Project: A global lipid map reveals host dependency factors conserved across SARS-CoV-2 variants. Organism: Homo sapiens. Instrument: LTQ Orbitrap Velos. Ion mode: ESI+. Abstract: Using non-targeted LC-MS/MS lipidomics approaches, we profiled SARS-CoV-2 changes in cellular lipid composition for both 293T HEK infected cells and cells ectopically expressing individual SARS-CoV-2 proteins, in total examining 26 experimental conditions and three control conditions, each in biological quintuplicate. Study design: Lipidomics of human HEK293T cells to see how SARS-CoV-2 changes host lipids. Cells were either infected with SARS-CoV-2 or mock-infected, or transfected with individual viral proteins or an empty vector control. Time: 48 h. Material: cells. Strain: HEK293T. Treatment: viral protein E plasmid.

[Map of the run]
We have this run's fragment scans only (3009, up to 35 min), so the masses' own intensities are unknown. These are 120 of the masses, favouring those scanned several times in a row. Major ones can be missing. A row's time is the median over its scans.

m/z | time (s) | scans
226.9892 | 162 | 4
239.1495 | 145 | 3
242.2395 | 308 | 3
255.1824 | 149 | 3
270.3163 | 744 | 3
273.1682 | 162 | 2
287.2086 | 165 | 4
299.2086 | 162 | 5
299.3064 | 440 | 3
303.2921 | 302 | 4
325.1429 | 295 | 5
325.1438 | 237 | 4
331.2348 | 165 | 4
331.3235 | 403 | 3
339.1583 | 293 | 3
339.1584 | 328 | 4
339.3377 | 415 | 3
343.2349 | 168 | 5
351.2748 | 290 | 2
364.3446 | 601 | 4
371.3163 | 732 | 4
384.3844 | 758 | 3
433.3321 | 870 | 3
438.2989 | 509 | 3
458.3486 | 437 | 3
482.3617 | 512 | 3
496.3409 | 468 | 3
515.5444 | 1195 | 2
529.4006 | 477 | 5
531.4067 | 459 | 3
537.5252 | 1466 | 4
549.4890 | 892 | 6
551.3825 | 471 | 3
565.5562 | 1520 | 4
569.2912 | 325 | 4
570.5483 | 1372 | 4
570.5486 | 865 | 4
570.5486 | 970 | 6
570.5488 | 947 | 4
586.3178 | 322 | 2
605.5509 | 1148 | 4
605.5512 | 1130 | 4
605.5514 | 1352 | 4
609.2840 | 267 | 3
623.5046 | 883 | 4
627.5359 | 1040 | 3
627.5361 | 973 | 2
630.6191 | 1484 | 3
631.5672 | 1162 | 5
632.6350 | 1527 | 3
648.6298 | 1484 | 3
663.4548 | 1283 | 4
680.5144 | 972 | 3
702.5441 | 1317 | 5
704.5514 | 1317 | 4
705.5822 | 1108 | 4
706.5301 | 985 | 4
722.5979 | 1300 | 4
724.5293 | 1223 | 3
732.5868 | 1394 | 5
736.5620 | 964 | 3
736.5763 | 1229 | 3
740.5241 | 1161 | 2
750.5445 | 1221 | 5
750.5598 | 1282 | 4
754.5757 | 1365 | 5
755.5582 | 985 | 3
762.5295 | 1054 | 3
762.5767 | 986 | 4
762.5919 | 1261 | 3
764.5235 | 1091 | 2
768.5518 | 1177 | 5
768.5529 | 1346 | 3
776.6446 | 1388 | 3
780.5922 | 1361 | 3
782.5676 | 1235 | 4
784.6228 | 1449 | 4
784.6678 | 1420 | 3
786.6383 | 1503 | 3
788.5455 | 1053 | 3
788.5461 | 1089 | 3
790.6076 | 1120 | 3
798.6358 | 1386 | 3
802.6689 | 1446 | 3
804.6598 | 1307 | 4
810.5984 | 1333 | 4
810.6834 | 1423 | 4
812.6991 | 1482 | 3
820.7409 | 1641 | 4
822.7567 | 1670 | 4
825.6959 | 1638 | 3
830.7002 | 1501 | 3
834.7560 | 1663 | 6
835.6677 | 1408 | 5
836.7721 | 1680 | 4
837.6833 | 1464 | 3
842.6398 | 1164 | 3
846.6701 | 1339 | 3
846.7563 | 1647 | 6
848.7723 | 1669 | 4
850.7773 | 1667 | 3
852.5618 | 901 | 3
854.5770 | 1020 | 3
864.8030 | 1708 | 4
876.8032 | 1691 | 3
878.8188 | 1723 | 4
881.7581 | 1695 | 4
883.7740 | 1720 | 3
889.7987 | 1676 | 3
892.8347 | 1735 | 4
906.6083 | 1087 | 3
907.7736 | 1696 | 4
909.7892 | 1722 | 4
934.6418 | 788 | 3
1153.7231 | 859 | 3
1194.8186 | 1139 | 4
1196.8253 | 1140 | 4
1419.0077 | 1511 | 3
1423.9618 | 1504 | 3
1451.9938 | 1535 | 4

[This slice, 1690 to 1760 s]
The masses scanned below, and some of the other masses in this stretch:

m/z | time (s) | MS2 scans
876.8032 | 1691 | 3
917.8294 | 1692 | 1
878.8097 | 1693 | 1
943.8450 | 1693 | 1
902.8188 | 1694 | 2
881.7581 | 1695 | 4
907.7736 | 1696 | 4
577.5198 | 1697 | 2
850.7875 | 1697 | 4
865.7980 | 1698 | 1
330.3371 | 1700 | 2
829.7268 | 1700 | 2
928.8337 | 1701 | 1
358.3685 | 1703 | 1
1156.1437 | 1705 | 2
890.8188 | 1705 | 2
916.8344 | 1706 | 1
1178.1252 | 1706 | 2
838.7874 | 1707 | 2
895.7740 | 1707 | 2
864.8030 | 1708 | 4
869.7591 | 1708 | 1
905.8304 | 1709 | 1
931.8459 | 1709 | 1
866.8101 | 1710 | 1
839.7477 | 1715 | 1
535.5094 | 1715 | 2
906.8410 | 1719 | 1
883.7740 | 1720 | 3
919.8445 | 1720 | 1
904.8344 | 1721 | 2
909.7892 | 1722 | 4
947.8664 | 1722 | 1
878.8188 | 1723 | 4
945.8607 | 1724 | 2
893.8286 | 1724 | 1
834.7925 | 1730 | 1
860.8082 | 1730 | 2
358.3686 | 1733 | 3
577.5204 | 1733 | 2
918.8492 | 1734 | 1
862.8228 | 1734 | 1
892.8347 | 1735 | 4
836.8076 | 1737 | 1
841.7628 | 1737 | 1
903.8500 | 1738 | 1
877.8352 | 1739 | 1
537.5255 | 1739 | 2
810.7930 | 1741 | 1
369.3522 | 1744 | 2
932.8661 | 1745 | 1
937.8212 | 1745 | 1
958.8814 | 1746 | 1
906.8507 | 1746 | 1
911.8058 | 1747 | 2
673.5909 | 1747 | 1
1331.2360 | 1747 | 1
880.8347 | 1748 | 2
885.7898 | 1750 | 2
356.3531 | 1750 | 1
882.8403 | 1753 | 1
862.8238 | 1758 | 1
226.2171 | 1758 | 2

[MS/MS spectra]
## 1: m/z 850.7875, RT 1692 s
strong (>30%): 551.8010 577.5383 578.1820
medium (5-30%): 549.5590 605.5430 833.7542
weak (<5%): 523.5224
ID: Ion formula probably C53H104NO6+. Some main peaks are unassigned, so the spectrum may be mixed.

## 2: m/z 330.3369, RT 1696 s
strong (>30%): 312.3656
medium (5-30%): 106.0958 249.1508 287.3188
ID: Ion formula probably C20H44NO2+. Some main peaks are unassigned, so the spectrum may be mixed.

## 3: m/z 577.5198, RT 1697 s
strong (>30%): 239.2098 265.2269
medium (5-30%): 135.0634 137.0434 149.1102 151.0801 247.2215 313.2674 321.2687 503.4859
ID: The ion is C37H69O4+. This scan alone may not settle the call. Some main peaks are unassigned, so the spectrum may be mixed.

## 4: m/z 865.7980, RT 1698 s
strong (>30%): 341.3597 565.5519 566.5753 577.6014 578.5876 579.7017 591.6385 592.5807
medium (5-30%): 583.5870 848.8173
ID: Ion formula probably C53H105N2O6+. This scan alone may not settle the call.

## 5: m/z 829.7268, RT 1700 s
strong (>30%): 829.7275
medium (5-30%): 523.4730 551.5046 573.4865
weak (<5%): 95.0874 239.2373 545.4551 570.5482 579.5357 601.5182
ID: Fragments: 573.4865 C35H66NaO4+, 551.5046 C35H67O4+. Ion formula probably C51H98NaO6+.

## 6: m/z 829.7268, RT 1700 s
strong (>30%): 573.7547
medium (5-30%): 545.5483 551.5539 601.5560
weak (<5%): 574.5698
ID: The ion is C51H98NaO6+. This scan alone may not settle the call. Some main peaks are unassigned, so the spectrum may be mixed.

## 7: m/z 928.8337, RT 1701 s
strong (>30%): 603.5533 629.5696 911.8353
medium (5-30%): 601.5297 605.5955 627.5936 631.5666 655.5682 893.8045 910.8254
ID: Peaks explained: 655.5682 C43H75O4+, 631.5666 C41H75O4+, 627.5936 C39H79O5+. The ion is C59H110NO6+.

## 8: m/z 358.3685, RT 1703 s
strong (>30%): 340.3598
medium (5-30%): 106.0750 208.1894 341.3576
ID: The ion is C22H48NO2+.

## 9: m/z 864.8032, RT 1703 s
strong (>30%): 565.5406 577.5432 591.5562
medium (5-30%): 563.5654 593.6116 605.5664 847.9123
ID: Ion formula probably C54H106NO6+.

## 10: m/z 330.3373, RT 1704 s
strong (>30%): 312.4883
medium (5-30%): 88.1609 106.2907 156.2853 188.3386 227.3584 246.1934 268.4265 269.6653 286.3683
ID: The ion is C20H44NO2+. Some main peaks are unassigned, so the spectrum may be mixed.

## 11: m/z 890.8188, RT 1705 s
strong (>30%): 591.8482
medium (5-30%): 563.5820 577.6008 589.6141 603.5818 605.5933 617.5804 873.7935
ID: Mass differences fit NH3 to 873.7935. Ion formula probably C56H108NO6+. This scan alone may not settle the call. Some main peaks are unassigned, so the spectrum may be mixed.

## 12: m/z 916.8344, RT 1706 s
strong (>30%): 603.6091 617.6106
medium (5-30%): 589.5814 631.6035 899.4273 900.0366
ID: Fragment formulas: 631.6035 C42H79O3+, 603.6091 C41H79O2+. The ion is C58H110NO6+. Confidence 0.96. Likely class: Glycerolipids.

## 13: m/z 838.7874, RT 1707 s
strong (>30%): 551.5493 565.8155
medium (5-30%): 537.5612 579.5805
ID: Ion formula probably C52H104NO6+. Some main peaks are unassigned, so the spectrum may be mixed.

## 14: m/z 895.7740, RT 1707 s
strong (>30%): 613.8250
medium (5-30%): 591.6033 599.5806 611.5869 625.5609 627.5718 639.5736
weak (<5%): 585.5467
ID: The ion is C56H104NaO6+. This scan alone may not settle the call.

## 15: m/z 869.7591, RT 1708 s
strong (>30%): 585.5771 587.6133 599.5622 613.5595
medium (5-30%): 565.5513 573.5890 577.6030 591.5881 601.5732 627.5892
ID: Ion formula probably C56H101O6+. This scan alone may not settle the call.

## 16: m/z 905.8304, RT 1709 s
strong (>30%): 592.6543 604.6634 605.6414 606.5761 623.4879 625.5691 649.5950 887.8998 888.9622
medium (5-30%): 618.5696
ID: Ion formula probably C56H109N2O6+. Another ion of the same compound would help confirm this.

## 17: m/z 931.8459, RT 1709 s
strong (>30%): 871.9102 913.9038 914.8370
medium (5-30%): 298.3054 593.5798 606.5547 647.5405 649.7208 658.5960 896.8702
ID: Ion formula probably C58H111N2O6+. Another ion of the same compound would help confirm this.

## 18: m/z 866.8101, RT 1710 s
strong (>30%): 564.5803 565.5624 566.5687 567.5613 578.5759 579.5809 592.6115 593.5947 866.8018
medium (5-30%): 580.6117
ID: The ion is C54H106NO6+. The selected precursor is its M+2 isotope peak.

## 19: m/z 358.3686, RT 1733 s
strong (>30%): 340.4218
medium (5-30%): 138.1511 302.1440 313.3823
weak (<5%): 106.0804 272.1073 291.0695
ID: Ion formula probably C22H48NO2+. Some main peaks are unassigned, so the spectrum may be mixed.

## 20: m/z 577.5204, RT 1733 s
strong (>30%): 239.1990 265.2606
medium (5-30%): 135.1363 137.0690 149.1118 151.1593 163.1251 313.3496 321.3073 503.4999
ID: The ion is C37H69O4+. This scan alone may not settle the call. Some main peaks are unassigned, so the spectrum may be mixed.

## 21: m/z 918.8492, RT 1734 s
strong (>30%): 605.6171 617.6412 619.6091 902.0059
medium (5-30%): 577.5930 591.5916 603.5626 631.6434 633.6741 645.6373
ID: Ion formula probably C58H112NO6+.

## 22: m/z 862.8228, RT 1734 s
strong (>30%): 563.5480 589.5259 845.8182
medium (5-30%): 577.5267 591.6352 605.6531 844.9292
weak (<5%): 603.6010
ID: Ion formula probably C55H108NO5+.

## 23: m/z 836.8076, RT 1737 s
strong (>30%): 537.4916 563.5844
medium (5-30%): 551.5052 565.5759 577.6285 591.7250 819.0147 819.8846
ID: Peaks explained: 577.6285 C40H81O+, 551.5052 C35H67O4+. Ion formula probably C53H106NO5+.

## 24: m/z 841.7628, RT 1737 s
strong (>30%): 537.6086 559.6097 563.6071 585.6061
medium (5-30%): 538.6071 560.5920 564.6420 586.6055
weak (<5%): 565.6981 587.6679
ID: Ion formula probably C53H102NaO5+. Another ion of the same compound would help confirm this.

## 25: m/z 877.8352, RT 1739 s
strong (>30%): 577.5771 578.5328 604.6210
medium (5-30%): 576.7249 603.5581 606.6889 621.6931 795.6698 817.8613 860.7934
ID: Ion formula probably C55H109N2O5+. This scan alone may not settle the call.

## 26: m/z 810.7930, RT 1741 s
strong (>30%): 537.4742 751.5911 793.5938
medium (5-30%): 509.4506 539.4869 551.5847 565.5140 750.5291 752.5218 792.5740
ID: Ion formula probably C51H104NO5+. This scan alone may not settle the call. Some main peaks are unassigned, so the spectrum may be mixed.

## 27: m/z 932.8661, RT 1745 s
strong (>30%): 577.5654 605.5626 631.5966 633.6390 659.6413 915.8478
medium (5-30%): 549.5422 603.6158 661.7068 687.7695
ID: Ion formula probably C59H114NO6+.

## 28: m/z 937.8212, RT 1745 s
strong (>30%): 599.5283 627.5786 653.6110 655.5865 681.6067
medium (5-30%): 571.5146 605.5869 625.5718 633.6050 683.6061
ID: The ion is C59H110NaO6+. This scan alone may not settle the call.

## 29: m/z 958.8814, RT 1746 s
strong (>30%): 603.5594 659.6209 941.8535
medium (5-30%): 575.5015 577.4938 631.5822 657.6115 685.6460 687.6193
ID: The ion is C61H116NO6+. Confidence 0.99. Likely class: Glycerolipids.

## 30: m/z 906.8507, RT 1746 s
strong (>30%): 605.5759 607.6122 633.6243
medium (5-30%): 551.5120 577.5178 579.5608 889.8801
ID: Ion formula probably C57H112NO6+. Confidence 0.60.

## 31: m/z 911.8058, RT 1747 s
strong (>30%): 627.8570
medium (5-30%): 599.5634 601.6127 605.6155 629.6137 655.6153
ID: The ion is C57H108NaO6+. This scan alone may not settle the call.

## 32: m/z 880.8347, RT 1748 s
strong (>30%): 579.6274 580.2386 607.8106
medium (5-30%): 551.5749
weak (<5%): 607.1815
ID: Ion formula probably C55H110NO6+.

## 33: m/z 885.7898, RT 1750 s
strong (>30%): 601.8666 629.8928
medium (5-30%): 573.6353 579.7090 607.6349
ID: The ion is C55H106NaO6+. This scan alone may not settle the call. Some main peaks are unassigned, so the spectrum may be mixed.

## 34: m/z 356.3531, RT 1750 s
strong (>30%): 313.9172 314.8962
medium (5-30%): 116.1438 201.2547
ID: The ion is C22H46NO2+. Some main peaks are unassigned, so the spectrum may be mixed.

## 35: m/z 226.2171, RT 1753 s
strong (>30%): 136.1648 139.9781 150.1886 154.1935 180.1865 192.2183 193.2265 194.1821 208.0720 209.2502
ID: Ion formula probably C14H28NO+. This scan alone may not settle the call. Some main peaks are unassigned, so the spectrum may be mixed.

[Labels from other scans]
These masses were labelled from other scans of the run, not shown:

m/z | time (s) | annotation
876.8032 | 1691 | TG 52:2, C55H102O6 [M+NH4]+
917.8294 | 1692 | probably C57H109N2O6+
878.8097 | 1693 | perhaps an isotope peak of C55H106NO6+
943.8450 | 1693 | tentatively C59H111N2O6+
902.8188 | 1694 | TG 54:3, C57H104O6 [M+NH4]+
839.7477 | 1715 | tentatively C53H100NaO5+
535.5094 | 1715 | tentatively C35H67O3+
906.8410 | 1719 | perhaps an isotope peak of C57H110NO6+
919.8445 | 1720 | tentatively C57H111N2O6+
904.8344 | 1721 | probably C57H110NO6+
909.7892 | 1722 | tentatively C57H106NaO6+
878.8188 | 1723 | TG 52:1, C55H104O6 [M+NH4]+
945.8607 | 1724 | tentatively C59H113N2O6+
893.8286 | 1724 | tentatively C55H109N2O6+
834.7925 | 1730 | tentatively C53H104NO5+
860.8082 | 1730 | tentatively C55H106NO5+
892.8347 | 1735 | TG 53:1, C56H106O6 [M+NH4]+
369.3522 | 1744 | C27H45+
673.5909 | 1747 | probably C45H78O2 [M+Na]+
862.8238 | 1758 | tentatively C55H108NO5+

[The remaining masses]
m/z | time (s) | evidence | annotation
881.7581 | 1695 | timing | probably [M+Na]+ of the molecule that gives 876.8032 (TG 52:2)
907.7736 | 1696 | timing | probably [M+Na]+ of the molecule that gives 902.8188 (TG 54:3)
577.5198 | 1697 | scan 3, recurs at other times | probably C37H69O4+ (the spectrum may be mixed) (perhaps background, or a peak's tail)
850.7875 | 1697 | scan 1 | tentatively C53H104NO6+ (the spectrum may be mixed)
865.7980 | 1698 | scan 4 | tentatively C53H105N2O6+
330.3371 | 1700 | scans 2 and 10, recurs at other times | tentatively C20H44NO2+ (the spectrum may be mixed) (perhaps background, or a peak's tail)
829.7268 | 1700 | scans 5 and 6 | tentatively C51H98NaO6+
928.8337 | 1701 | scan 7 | probably C59H110NO6+
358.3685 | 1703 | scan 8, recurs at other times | probably C22H48NO2+ (perhaps background, or a peak's tail)
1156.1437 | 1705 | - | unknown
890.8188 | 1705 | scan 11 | tentatively C56H108NO6+ (the spectrum may be mixed)
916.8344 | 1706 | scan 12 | C58H110NO6+
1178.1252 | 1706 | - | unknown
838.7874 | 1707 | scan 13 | tentatively C52H104NO6+ (the spectrum may be mixed)
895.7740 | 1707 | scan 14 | probably C56H104NaO6+
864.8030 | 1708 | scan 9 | tentatively C54H106NO6+
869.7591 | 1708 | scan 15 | tentatively C56H101O6+
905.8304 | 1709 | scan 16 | tentatively C56H109N2O6+
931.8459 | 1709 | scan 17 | tentatively C58H111N2O6+
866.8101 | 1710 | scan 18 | perhaps an isotope peak of C54H106NO6+
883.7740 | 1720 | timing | probably [M+Na]+ of the molecule that gives 878.8188 (TG 52:1)
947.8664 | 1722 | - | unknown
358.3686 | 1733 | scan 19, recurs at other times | tentatively C22H48NO2+ (the spectrum may be mixed) (perhaps background, or a peak's tail)
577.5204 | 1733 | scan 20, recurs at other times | probably C37H69O4+ (the spectrum may be mixed) (perhaps background, or a peak's tail)
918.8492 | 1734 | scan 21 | tentatively C58H112NO6+
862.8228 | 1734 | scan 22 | tentatively C55H108NO5+
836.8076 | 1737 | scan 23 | tentatively C53H106NO5+
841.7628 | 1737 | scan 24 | tentatively C53H102NaO5+
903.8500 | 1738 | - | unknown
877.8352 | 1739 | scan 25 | tentatively C55H109N2O5+
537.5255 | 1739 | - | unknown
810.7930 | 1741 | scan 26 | tentatively C51H104NO5+ (the spectrum may be mixed)
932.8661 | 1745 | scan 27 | tentatively C59H114NO6+
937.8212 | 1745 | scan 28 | probably C59H110NaO6+
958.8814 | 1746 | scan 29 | C61H116NO6+
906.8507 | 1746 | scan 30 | tentatively C57H112NO6+
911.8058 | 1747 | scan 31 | probably C57H108NaO6+
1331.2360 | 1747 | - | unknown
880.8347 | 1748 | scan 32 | tentatively C55H110NO6+
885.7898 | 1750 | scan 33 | probably C55H106NaO6+ (the spectrum may be mixed)
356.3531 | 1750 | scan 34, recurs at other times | probably C22H46NO2+ (the spectrum may be mixed) (perhaps background, or a peak's tail)
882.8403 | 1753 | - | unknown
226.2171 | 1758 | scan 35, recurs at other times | tentatively C14H28NO+ (the spectrum may be mixed) (perhaps background, or a peak's tail)

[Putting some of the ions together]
- At 1691 s, 2 masses probably come from one molecule, TG 52:2 (C55H102O6): 876.8032 [M+NH4]+ and 881.7581 [M+Na]+.
- At 1694 s, 2 masses probably come from one molecule, TG 54:3 (C57H104O6): 902.8188 [M+NH4]+ and 907.7736 [M+Na]+.
- At 1723 s, 2 masses probably come from one molecule, TG 52:1 (C55H104O6): 878.8188 [M+NH4]+ and 883.7740 [M+Na]+.